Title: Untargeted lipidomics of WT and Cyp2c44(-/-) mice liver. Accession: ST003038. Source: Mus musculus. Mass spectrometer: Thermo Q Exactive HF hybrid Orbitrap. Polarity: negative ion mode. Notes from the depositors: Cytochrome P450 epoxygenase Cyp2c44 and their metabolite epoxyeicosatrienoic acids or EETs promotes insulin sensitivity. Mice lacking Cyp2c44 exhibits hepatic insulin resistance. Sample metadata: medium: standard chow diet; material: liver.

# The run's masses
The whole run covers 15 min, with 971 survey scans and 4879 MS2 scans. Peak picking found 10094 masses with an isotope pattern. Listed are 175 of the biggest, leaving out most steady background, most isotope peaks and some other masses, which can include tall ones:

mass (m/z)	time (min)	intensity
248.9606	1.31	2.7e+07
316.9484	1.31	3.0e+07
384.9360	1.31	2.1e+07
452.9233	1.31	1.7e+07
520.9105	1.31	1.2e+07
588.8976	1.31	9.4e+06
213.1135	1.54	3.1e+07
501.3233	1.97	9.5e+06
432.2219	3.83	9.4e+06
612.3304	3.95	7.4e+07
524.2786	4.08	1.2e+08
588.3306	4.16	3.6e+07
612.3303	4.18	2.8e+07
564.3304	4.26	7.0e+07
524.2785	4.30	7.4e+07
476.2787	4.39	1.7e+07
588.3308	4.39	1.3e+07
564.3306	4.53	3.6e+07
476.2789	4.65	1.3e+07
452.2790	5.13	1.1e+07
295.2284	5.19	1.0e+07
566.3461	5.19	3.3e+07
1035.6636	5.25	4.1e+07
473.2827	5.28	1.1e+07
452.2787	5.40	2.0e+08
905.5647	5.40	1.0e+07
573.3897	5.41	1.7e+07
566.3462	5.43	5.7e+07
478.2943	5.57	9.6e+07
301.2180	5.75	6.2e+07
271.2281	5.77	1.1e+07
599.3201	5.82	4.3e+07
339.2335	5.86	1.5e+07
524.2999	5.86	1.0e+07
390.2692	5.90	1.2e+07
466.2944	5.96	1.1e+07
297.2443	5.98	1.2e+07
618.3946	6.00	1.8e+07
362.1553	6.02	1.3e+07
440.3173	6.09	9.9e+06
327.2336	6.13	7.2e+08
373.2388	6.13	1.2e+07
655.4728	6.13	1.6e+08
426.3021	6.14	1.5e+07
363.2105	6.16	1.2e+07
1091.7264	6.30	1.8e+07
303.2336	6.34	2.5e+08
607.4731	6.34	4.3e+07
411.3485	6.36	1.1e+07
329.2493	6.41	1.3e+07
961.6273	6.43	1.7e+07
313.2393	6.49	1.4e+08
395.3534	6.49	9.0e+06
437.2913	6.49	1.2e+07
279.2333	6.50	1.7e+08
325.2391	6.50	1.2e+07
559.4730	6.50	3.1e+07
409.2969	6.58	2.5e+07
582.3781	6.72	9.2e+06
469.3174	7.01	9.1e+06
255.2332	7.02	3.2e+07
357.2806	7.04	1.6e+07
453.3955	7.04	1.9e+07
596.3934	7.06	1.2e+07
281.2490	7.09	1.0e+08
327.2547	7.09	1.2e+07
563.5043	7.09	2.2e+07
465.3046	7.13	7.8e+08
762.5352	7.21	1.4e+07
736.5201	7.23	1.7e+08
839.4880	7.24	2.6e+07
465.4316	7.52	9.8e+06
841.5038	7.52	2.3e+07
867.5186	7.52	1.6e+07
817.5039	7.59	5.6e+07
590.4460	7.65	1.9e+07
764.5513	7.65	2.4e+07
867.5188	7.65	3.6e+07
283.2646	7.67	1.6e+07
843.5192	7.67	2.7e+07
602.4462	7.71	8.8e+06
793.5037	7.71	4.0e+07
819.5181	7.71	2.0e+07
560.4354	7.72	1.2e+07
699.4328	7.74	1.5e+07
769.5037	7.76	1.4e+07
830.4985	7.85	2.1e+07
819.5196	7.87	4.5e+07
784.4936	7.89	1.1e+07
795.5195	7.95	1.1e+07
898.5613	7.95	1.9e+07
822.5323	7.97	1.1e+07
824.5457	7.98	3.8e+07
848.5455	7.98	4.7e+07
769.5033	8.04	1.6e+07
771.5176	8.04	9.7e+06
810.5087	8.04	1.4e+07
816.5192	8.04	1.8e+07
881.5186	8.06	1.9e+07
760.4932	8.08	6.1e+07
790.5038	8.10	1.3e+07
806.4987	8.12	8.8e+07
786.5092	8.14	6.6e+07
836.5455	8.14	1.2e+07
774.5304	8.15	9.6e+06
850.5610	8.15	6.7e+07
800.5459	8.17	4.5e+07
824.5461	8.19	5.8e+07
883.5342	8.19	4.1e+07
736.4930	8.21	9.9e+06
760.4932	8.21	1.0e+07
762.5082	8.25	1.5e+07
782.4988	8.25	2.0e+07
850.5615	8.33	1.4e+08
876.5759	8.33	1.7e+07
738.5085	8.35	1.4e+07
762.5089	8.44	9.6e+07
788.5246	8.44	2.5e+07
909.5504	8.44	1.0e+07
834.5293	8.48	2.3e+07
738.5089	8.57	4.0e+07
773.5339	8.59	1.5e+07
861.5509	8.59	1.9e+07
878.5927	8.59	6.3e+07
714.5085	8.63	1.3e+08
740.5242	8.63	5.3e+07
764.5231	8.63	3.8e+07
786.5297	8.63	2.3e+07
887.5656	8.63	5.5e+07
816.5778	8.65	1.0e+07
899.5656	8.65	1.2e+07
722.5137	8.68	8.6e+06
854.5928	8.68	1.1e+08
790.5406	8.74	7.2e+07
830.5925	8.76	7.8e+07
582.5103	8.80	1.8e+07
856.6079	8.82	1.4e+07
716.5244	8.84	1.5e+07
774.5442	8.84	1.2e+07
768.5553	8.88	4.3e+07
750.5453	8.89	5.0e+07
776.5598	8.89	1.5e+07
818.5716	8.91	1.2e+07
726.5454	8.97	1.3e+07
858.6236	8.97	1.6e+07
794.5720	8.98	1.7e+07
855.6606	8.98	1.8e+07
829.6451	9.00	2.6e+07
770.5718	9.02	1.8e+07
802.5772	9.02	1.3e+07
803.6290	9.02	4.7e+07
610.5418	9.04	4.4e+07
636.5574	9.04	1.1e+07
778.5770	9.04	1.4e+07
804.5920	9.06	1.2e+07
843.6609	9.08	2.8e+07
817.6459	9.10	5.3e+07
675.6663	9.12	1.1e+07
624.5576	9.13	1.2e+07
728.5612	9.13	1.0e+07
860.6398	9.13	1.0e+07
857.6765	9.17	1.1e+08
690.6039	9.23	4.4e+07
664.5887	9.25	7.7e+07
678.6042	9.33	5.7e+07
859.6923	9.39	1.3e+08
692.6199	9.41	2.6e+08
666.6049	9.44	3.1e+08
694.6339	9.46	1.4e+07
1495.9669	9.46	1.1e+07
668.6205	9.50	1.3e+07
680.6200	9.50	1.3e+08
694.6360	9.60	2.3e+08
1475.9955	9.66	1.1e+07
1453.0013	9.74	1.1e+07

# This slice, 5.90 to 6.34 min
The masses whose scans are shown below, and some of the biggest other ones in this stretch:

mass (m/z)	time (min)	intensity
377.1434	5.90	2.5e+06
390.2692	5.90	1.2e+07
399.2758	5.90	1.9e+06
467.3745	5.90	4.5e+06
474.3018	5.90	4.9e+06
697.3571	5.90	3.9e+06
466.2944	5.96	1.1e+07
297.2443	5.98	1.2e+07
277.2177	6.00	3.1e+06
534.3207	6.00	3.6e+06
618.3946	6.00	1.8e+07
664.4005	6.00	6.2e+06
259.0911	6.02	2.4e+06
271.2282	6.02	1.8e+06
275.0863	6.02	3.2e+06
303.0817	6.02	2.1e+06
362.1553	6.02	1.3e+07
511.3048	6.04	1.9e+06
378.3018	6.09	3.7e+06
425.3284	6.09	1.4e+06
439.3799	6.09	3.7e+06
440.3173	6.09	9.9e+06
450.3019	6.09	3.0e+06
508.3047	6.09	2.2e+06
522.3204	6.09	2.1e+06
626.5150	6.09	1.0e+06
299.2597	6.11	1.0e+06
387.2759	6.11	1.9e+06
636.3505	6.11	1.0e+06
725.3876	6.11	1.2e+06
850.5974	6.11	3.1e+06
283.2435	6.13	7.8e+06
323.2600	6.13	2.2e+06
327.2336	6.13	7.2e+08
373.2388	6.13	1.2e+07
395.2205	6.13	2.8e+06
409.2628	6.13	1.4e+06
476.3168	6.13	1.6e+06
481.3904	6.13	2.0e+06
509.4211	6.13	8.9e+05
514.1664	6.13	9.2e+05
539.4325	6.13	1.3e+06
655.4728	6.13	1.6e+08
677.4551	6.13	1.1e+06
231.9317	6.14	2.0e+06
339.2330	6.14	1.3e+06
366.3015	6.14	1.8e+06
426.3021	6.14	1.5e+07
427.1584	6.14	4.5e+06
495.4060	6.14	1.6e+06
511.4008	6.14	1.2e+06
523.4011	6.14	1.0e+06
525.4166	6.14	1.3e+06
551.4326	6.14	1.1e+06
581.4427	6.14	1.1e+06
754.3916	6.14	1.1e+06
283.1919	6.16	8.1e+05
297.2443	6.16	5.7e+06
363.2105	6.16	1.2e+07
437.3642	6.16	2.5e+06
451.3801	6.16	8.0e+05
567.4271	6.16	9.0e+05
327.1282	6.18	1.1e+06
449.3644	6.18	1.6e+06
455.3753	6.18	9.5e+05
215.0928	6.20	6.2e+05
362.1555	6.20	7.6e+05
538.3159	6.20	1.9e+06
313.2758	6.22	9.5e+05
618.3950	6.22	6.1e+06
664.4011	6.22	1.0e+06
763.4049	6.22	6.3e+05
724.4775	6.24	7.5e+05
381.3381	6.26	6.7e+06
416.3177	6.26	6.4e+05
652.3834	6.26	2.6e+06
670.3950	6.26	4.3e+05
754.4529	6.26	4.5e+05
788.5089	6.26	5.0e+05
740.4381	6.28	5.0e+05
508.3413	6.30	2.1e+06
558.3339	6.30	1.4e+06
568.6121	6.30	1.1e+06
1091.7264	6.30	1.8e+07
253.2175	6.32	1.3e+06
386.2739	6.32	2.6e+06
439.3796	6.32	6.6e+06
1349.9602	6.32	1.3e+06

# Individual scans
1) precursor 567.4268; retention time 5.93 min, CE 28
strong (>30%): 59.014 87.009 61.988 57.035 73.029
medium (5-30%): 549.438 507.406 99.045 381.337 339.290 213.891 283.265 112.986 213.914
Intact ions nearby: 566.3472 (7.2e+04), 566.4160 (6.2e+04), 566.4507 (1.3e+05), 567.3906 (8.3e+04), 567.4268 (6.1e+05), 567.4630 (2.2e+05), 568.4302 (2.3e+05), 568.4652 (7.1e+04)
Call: Losses from the precursor: C2H4O2 to 507.406. Low-mass fragments fit 99.045 C5H7O2-, 87.009 C3H3O3-, 59.014 C2H3O2-, 57.035 C3H5O-.

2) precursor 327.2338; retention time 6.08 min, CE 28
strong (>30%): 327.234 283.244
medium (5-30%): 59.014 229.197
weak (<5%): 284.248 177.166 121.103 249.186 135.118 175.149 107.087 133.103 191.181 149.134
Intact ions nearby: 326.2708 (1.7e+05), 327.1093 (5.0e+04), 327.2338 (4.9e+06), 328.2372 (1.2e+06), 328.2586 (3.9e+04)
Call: [M-H]- of FA 22:6, C22H32O2; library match, given at the level the spectrum supports. Belongs to fatty acid.
Annotated peaks:
  59.014 C2H3O2-
  107.087 C8H11-
  121.103 C9H13-
  133.103 C10H13- loss of C12H18O2
  135.118 C10H15- loss of C12H16O2
  149.134 C11H17- loss of C11H14O2
  175.149 C13H19- loss of C9H12O2
  177.166 C13H21- loss of C9H10O2
  191.181 C14H23- loss of C8H8O2
  229.197 C17H25- loss of C5H6O2
  249.186 C16H25O2- loss of C6H6
  283.244 C21H31- loss of CO2
  327.234 C22H31O2- (precursor)

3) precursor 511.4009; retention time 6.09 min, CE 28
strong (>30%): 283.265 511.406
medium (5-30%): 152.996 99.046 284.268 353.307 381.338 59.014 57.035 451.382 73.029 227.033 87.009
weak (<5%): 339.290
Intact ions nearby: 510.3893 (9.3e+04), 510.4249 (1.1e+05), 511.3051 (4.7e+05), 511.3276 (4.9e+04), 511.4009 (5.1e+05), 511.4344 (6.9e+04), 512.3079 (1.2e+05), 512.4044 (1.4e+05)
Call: The ion is C30H55O6-.
Annotated peaks:
  57.035 C3H5O-
  59.014 C2H3O2-
  73.029 C3H5O2-
  87.009 C3H3O3-
  99.046 C5H7O2-
  283.265 C18H35O2-
  339.290 C21H39O3- loss of C9H16O3
  353.307 C22H41O3- loss of C8H14O3
  381.338 C24H45O3- loss of C6H10O3
  451.382 C28H51O4- loss of C2H4O2
  511.406 C30H55O6- (precursor)

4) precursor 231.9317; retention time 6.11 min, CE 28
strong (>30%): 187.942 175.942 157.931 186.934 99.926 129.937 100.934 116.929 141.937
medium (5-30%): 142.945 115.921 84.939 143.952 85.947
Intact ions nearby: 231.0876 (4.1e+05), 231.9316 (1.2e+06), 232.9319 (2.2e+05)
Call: Likely inorganic or metal-containing ion.

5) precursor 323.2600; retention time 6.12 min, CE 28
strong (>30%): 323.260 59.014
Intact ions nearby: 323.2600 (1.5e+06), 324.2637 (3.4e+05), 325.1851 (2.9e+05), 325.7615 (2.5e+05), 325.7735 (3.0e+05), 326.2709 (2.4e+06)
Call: The ion is C20H35O3-.
Annotated peaks:
  59.014 C2H3O2-
  323.260 C20H35O3- (precursor)

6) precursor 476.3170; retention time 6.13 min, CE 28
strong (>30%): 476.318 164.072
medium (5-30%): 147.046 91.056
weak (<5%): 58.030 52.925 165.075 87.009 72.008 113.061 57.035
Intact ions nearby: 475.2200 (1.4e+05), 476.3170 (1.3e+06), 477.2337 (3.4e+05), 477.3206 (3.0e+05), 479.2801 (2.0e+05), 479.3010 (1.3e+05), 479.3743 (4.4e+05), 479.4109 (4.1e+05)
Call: C31H42NO3-; most likely C31H43NO3 as [M-H]-. No structure assigned. Likely class: Carboxylic acids and derivatives.
Annotated peaks:
  58.030 C2H4NO-
  91.056 C7H7-
  147.046 C9H7O2-
  164.072 C9H10NO2-
  476.318 C31H42NO3- (precursor)

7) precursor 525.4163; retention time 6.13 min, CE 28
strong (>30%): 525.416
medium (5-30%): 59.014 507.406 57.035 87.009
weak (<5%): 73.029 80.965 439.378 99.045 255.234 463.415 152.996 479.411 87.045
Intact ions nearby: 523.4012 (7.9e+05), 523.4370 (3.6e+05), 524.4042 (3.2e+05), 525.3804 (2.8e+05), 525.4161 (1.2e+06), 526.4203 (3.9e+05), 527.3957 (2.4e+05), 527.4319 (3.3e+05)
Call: Ion formula probably C31H57O6-.
Annotated peaks:
  57.035 C3H5O-
  59.014 C2H3O2-
  73.029 C3H5O2-
  87.009 C3H3O3-
  87.045 C4H7O2-
  99.045 C5H7O2-
  255.234 C16H31O2-
  463.415 C30H55O3- loss of CH2O3
  479.411 C30H55O4- loss of CH2O2
  507.406 C31H55O5- loss of H2O
  525.416 C31H57O6- (precursor)

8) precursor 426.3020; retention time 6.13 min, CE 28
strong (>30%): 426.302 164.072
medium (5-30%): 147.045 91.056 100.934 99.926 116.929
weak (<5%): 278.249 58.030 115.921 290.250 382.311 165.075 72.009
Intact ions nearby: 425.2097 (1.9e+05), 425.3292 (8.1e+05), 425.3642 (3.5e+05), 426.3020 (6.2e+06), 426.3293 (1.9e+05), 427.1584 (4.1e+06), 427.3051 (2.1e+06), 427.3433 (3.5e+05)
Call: Tentatively the lipid FA 18:2 amide of phenylalanine (C27H41NO3, [M-H]-).
Annotated peaks:
  58.030 C2H4NO-
  91.056 C7H7-
  147.045 C9H7O2-
  164.072 C9H10NO2-
  278.249 C18H32NO- loss of C9H8O2
  426.302 C27H40NO3- (precursor)

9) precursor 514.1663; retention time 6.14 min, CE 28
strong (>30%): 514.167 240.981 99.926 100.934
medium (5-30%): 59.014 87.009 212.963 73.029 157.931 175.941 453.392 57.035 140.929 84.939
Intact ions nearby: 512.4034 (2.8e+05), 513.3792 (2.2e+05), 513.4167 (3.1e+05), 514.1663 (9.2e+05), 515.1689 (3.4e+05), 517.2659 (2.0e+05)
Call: Low-mass fragments fit 87.009 C3H3O3-, 59.014 C2H3O2-, 57.035 C3H5O-.

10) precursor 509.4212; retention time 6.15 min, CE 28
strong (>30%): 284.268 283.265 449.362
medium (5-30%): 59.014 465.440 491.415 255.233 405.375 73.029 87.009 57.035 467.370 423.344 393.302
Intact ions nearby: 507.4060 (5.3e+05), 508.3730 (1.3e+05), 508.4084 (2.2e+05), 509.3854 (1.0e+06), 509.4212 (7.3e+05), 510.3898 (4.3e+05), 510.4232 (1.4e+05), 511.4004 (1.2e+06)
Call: Low-mass fragments fit 87.009 C3H3O3-, 59.014 C2H3O2-, 57.035 C3H5O-. The spectrum may be mixed.

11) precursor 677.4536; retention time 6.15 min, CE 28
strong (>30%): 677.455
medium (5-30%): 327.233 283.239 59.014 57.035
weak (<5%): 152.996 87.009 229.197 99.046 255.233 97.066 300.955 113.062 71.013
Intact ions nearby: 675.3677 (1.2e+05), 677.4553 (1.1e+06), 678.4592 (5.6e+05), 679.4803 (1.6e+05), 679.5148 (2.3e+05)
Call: Elutes with scan 2, and together they fit one molecule, C22H32O2, as [M-H]- there and [2M+Na-2H]- here. From this scan alone: Low-mass fragments fit 113.062 C6H9O2-, 99.046 C5H7O2-, 97.066 C6H9O-, 87.009 C3H3O3-, 59.014 C2H3O2-, 57.035 C3H5O-.

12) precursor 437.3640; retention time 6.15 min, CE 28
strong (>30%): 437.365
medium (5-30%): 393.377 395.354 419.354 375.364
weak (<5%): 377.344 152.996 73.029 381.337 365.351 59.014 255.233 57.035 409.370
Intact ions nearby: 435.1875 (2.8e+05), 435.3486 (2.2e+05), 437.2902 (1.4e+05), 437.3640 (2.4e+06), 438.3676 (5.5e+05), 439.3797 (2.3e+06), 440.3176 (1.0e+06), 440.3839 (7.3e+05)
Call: The ion is C27H49O4-.
Annotated peaks:
  57.035 C3H5O-
  59.014 C2H3O2-
  73.029 C3H5O2-
  255.233 C16H31O2- loss of C11H18O2
  375.364 C26H47O- loss of CH2O3
  377.344 C25H45O2- loss of C2H4O2
  381.337 C24H45O3- loss of C3H4O
  395.354 C25H47O3- loss of C2H2O
  409.370 C26H49O3- loss of CO
  419.354 C27H47O3- loss of H2O
  437.365 C27H49O4- (precursor)

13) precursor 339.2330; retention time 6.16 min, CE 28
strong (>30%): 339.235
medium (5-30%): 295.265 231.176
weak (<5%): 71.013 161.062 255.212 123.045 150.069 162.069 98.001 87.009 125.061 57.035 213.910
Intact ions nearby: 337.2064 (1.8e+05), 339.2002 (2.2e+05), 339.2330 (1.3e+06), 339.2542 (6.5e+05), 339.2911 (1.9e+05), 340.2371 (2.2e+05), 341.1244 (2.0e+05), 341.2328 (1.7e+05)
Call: Low-mass fragments fit 125.061 C7H9O2-, 123.045 C7H7O2-, 87.009 C3H3O3-, 57.035 C3H5O-.

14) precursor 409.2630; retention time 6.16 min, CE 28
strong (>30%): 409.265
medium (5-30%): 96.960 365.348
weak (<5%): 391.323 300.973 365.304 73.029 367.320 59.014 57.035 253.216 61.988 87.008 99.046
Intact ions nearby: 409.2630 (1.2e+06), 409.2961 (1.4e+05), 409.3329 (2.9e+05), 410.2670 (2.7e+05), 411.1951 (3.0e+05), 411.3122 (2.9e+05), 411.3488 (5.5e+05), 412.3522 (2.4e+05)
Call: Low-mass fragments fit 99.046 C5H7O2-, 59.014 C2H3O2-, 57.035 C3H5O-.

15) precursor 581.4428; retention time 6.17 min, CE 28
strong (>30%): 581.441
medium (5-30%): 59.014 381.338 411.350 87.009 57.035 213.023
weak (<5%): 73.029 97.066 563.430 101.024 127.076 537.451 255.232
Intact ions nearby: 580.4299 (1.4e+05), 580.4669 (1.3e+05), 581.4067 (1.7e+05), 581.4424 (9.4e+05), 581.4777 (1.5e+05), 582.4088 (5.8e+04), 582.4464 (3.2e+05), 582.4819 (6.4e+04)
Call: Ion formula probably C34H61O7-. A better scan would help confirm this.
Annotated peaks:
  57.035 C3H5O-
  59.014 C2H3O2-
  87.009 C3H3O3-
  97.066 C6H9O-
  101.024 C4H5O3-
  127.076 C7H11O2-
  381.338 C24H45O3-
  411.350 C25H47O4- loss of C9H14O3
  563.430 C34H59O6- loss of H2O
  581.441 C34H61O7- (precursor)

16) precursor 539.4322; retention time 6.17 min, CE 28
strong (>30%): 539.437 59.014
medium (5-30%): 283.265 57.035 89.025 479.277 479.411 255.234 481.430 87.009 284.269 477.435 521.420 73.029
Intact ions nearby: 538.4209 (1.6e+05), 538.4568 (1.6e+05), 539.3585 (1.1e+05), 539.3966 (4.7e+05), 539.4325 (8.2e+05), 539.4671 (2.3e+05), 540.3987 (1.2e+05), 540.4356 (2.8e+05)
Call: Formula candidates: C32H59O6-, score 0.93. If right, neutral C32H60O6, [M-H]-. Assuming C32H59O6-: fragment formulas: 521.420 C32H57O5-, 479.411 C30H55O4-, 283.265 C18H35O2-, 255.234 C16H31O2-, 89.025 C3H5O3-, 87.009 C3H3O3-, 73.029 C3H5O2-, 59.014 C2H3O2-, 57.035 C3H5O-. The spectrum may be mixed.

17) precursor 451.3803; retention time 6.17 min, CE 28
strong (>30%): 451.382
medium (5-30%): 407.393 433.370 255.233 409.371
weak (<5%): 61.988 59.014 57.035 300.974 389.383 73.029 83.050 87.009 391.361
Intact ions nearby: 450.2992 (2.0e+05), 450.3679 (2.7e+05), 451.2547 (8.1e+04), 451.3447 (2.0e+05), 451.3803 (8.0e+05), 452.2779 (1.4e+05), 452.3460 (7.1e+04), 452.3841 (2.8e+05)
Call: The ion is C28H51O4-.
Annotated peaks:
  57.035 C3H5O-
  59.014 C2H3O2-
  73.029 C3H5O2-
  83.050 C5H7O-
  87.009 C3H3O3-
  255.233 C16H31O2- loss of C12H20O2
  409.371 C26H49O3- loss of C2H2O
  433.370 C28H49O3- loss of H2O
  451.382 C28H51O4- (precursor)

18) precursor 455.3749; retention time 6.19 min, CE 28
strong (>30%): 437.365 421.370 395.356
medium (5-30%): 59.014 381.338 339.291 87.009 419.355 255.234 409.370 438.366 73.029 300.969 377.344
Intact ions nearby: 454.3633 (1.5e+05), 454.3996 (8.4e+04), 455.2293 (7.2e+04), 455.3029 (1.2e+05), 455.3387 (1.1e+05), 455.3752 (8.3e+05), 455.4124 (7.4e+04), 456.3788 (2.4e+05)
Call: Losses from the precursor: H2O to 437.365, 2 H2O to 419.355, CH2O2 to 409.370. Low-mass fragments fit 87.009 C3H3O3-, 59.014 C2H3O2-.

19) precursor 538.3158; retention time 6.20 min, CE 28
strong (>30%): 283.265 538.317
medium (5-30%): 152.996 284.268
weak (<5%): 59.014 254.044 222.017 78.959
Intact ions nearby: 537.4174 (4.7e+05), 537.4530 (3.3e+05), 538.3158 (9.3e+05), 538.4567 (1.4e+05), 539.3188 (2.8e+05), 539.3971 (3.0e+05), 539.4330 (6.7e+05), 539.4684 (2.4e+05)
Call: C25H49NO9P-; most likely C25H50NO9P as [M-H]-. No structure assigned. Likely class: Glycerophospholipids.
Annotated peaks:
  152.996 C3H6O5P-
  283.265 C18H35O2-
  538.317 C25H49NO9P- (precursor)
Candidates for C25H50NO9P [M-H]-, with the chance of each:
  CCCCCCCCCCCCCCCCCC(=O)OCC(O)COP(=O)(O)OCC(N)C(=O)OC, p=0.22
  CCCCCCCCCCCCCCCCCC(=O)OCC(COP(=O)(O)OCC(N)C(=O)O)OC, p=0.05
  none of these, p=0.73

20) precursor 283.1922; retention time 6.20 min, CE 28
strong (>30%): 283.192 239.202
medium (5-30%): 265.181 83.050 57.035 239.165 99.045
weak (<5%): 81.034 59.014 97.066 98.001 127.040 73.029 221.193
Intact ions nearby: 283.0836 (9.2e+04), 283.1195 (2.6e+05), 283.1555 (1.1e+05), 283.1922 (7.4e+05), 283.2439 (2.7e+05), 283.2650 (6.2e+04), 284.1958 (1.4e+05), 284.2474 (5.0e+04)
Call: C16H27O4-; most likely C16H28O4 as [M-H]-. No structure assigned. The spectrum may be mixed.
Annotated peaks:
  57.035 C3H5O-
  59.014 C2H3O2-
  73.029 C3H5O2-
  81.034 C5H5O-
  83.050 C5H7O-
  97.066 C6H9O- loss of C10H18O3
  99.045 C5H7O2- loss of C11H20O2
  127.040 C6H7O3- loss of C10H20O
  239.202 C15H27O2- loss of CO2
  265.181 C16H25O3- loss of H2O
  283.192 C16H27O4- (precursor)

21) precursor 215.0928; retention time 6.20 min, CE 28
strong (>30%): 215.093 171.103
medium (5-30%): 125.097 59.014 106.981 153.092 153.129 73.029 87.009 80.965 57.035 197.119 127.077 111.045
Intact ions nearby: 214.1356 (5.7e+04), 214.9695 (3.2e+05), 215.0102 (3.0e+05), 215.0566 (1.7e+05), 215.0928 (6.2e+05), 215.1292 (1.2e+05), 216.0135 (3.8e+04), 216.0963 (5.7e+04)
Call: Ion formula probably C10H15O5-. The spectrum may be mixed.
Annotated peaks:
  57.035 C3H5O- loss of C7H10O4
  59.014 C2H3O2- loss of C8H12O3
  73.029 C3H5O2- loss of C7H10O3
  87.009 C3H3O3- loss of C7H12O2
  111.045 C6H7O2- loss of C4H8O3
  125.097 C8H13O- loss of C2H2O4
  127.077 C7H11O2- loss of C3H4O3
  153.092 C9H13O2- loss of CH2O3
  171.103 C9H15O3- loss of CO2
  215.093 C10H15O5- (precursor)

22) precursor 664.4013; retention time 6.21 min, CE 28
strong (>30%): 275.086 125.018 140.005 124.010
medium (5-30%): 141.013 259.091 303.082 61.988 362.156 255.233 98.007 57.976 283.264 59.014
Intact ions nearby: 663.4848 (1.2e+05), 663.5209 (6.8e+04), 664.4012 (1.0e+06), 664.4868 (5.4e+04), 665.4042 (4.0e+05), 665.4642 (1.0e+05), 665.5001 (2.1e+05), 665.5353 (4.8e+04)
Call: Low-mass fragments fit 59.014 C2H3O2-.

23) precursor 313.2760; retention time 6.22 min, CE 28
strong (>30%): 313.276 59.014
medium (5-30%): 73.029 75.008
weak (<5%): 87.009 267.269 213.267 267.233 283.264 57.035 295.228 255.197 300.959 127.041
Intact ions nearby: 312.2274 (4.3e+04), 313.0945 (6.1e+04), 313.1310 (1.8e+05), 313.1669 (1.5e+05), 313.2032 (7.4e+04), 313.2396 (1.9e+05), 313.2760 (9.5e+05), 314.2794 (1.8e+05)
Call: The ion is C19H37O3-. A better scan would help confirm this.
Annotated peaks:
  59.014 C2H3O2-
  73.029 C3H5O2-
  75.008 C2H3O3-
  87.009 C3H3O3-
  267.233 C17H31O2- loss of C2H6O
  267.269 C18H35O- loss of CH2O2
  313.276 C19H37O3- (precursor)

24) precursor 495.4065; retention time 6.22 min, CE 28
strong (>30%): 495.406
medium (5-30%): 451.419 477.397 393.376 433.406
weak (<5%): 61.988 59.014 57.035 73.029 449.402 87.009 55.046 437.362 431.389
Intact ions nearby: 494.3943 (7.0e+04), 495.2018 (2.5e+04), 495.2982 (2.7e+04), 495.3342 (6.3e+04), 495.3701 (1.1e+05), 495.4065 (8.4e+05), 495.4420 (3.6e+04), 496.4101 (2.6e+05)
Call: The ion is C30H55O5-.
Annotated peaks:
  57.035 C3H5O-
  59.014 C2H3O2-
  73.029 C3H5O2-
  87.009 C3H3O3-
  393.376 C26H49O2- loss of C4H6O3
  431.389 C29H51O2- loss of CH2O2 + H2O
  433.406 C29H53O2- loss of CH2O3
  449.402 C29H53O3- loss of CH2O2
  477.397 C30H53O4- loss of H2O
  495.406 C30H55O5- (precursor)

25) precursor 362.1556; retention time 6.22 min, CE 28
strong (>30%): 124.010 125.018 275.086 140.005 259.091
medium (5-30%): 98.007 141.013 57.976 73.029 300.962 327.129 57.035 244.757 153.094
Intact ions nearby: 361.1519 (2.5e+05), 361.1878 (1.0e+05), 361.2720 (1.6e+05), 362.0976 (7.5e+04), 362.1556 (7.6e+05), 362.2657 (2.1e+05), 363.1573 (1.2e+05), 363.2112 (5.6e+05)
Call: Low-mass fragments fit 57.035 C3H5O-. Formula candidates: C18H24N3O3S-, score 0.30.

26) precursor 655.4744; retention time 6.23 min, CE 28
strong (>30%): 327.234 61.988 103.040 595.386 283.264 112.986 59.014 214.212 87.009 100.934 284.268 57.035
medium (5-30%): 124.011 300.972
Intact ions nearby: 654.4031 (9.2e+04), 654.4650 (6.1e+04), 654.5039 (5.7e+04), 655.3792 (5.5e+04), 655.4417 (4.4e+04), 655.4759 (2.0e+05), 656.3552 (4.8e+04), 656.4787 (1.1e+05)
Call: Appears at about the same time as scan 2, and together they fit one molecule, C22H32O2, as [M-H]- there and [2M-H]- here. So this ion is probably C44H63O4-.

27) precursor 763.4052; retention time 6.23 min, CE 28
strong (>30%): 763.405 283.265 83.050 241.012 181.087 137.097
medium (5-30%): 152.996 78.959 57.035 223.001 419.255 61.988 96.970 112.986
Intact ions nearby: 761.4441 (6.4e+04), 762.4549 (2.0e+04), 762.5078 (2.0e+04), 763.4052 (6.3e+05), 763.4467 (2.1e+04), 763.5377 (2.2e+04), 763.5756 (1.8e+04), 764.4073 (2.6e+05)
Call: Low-mass fragments fit 137.097 C9H13O-, 83.050 C5H7O-, 57.035 C3H5O-.

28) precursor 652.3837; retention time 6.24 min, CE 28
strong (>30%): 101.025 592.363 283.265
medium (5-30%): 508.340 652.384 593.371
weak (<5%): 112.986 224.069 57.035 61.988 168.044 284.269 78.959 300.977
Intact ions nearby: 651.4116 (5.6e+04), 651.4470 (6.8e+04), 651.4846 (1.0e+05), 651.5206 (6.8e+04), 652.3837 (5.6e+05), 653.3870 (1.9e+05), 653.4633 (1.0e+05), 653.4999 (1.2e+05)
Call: Tentatively the lipid PC 22:1;O (C30H58NO9P, [M+HCOO]-).
Annotated peaks:
  57.035 C3H5O-
  101.025 C4H5O3-
  224.069 C7H15NO5P-
  283.265 C18H35O2-
  508.340 C25H51NO7P- loss of C6H8O4
  592.363 C29H55NO9P- loss of C2H4O2
  652.384 C31H59NO11P- (precursor)

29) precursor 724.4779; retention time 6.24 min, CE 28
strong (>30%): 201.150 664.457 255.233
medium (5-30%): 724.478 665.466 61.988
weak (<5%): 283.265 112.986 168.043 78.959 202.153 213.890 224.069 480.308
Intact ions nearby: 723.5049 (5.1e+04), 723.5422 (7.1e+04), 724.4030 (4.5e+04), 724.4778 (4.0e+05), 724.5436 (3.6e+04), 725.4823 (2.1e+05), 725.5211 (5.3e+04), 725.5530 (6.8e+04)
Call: Tentatively the lipid PC 27:0;O (C35H70NO9P, [M+HCOO]-).
Annotated peaks:
  168.043 C4H11NO4P-
  201.150 C11H21O3-
  255.233 C16H31O2-
  283.265 C18H35O2-
  664.457 C34H67NO9P- loss of C2H4O2
  724.478 C36H71NO11P- (precursor)

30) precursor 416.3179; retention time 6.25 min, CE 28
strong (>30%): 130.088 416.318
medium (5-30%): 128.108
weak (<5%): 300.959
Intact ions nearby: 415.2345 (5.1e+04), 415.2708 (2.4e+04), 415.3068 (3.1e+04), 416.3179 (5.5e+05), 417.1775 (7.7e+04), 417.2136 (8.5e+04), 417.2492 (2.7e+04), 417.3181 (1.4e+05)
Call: Tentatively the lipid FA 20:4 amide of leucine (C26H43NO3, [M-H]-).
Annotated peaks:
  128.108 C7H14NO-
  130.088 C6H12NO2-
  416.318 C26H42NO3- (precursor)

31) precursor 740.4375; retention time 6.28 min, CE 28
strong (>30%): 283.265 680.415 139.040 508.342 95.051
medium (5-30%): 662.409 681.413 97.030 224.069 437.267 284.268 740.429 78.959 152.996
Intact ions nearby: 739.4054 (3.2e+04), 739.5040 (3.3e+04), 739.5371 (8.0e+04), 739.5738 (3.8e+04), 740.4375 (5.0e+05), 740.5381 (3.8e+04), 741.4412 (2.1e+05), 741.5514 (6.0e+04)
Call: Losses from the precursor: C2H4O2 to 680.415. Low-mass fragments fit 139.040 C7H7O3-, 97.030 C5H5O2-, 95.051 C6H7O-.

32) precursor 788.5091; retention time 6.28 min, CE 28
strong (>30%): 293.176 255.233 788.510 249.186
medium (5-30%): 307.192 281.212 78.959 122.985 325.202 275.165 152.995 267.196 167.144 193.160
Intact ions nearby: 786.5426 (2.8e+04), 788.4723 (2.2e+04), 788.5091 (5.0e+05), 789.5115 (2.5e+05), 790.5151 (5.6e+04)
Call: Ion formula probably C41H75NO11P-.
Annotated peaks:
  78.959 O3P-
  122.985 C2H4O4P-
  152.995 C3H6O5P-
  167.144 C11H19O-
  193.160 C13H21O-
  249.186 C16H25O2-
  255.233 C16H31O2-
  275.165 C17H23O3-
  281.212 C17H29O3-
  293.176 C17H25O4-
  307.192 C18H27O4-
  325.202 C18H29O5-
  788.510 C41H75NO11P- (precursor)

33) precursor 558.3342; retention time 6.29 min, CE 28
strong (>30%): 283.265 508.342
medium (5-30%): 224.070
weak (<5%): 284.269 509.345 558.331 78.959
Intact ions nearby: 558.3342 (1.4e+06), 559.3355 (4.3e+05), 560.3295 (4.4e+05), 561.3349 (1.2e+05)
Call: Likely the lipid LPC 18:0 (C26H54NO7P, [M+Cl]-).
Annotated peaks:
  283.265 C18H35O2-
  558.331 C26H54ClNO7P- (precursor)

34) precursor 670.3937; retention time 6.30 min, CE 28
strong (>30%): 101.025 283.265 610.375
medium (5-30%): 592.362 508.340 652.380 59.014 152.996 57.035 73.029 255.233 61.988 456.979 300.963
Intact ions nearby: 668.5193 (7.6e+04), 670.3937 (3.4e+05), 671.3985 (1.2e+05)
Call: Losses from the precursor: C6H10O5 to 508.340. Formula candidates: C33H56N3O11-, score 0.61. If right, neutral C33H57N3O11, [M-H]-. Assuming C33H56N3O11-: peaks explained: 652.380 C33H54N3O10-, 592.362 C31H50N3O8-, 508.340 C27H46N3O6-, 283.265 C18H35O2-, 255.233 C16H31O2-, 101.025 C4H5O3-, 73.029 C3H5O2-, 59.014 C2H3O2-, 57.035 C3H5O-.

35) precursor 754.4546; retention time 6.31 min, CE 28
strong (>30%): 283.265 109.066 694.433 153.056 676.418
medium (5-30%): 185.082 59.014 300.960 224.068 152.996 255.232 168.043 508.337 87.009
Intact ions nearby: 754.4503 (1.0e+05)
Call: Losses from the precursor: C2H4O2 to 694.433. Low-mass fragments fit 153.056 C8H9O3-, 109.066 C7H9O-, 87.009 C3H3O3-, 59.014 C2H3O2-.

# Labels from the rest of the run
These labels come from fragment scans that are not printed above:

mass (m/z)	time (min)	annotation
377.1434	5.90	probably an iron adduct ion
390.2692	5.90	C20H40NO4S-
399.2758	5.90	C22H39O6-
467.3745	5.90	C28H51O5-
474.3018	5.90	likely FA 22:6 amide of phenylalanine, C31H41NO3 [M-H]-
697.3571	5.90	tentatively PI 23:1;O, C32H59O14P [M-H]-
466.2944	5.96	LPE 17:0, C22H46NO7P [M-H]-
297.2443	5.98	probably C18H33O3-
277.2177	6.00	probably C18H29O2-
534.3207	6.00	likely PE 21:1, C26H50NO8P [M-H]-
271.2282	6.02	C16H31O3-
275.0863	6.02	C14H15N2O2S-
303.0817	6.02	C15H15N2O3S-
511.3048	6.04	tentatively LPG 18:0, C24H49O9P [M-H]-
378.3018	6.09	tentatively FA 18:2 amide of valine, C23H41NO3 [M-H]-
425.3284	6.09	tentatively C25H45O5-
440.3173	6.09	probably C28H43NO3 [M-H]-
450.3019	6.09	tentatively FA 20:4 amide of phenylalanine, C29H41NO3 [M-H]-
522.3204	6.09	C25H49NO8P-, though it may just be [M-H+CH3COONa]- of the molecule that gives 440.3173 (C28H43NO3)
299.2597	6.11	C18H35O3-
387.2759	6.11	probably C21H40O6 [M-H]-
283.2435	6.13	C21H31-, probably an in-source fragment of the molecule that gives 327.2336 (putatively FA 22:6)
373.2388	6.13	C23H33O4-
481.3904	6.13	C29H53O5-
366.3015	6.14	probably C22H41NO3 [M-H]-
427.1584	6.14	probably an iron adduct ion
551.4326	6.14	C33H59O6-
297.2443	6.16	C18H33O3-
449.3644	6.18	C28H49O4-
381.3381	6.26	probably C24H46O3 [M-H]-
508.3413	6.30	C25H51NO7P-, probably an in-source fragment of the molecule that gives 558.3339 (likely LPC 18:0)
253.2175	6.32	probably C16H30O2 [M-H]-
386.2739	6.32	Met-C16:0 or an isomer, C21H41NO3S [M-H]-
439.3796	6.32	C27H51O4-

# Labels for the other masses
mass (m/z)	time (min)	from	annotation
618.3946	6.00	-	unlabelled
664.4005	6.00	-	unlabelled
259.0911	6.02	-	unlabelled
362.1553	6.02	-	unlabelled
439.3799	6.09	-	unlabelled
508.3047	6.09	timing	probably [M-H+HCOONa]- of the molecule that gives 440.3173 (C28H43NO3)
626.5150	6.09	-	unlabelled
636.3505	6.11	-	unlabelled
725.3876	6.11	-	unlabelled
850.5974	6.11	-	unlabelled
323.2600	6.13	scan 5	C20H35O3-
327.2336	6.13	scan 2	putatively FA 22:6, C22H32O2 [M-H]-
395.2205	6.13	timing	probably [M-H+HCOONa]- of the molecule that gives 327.2336 (putatively FA 22:6)
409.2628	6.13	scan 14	unlabelled
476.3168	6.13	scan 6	probably C31H43NO3 [M-H]-
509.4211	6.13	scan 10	unlabelled
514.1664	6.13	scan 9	unlabelled
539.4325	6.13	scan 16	unlabelled
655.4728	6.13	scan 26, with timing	probably [2M-H]- of the molecule that gives 327.2336 (putatively FA 22:6)
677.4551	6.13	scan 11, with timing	probably [2M+Na-2H]- of the molecule that gives 327.2336 (putatively FA 22:6)
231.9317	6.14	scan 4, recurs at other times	probably an inorganic or metal-containing ion (perhaps background, or a peak's tail)
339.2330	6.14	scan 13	unlabelled
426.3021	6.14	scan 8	tentatively FA 18:2 amide of phenylalanine, C27H41NO3 [M-H]-
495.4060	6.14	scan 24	C30H55O5-
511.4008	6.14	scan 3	C30H55O6-
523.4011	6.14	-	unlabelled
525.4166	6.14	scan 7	tentatively C31H57O6-
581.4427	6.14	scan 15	tentatively C34H61O7-
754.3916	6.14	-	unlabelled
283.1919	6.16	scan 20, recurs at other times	probably C16H28O4 [M-H]- (the spectrum may be mixed) (perhaps background, or a peak's tail)
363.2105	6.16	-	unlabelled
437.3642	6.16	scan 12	C27H49O4-
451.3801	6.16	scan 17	C28H51O4-
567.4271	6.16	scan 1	unlabelled
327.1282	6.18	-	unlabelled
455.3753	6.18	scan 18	unlabelled
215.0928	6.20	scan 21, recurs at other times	tentatively C10H15O5- (the spectrum may be mixed) (perhaps background, or a peak's tail)
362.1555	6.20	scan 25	unlabelled
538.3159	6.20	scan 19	probably C25H50NO9P [M-H]-
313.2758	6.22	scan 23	probably C19H37O3-
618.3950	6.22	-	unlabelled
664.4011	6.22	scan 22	unlabelled
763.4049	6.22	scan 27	unlabelled
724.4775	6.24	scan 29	tentatively PC 27:0;O, C35H70NO9P [M+HCOO]-
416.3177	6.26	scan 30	tentatively FA 20:4 amide of leucine, C26H43NO3 [M-H]-
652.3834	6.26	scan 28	tentatively PC 22:1;O, C30H58NO9P [M+HCOO]-
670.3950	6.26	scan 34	unlabelled
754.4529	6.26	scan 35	unlabelled
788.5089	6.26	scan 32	tentatively C41H75NO11P-
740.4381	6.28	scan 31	unlabelled
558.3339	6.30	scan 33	likely LPC 18:0, C26H54NO7P [M+Cl]-
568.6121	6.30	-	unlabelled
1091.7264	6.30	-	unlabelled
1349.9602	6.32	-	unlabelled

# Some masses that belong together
- At 6.09 min, 2 masses probably come from one molecule, C28H43NO3: 440.3173 [M-H]- and 508.3047 [M-H+HCOONa]-.
- At 6.13 min, 5 masses probably come from one molecule, putatively FA 22:6 (C22H32O2): 327.2336 [M-H]-, 395.2205 [M-H+HCOONa]-, 655.4728 [2M-H]-, 677.4551 [2M+Na-2H]- and 283.2435 fragment.
- At 6.30 min, 2 masses probably come from one molecule, likely LPC 18:0 (C26H54NO7P): 558.3339 [M+Cl]- and 508.3413 fragment.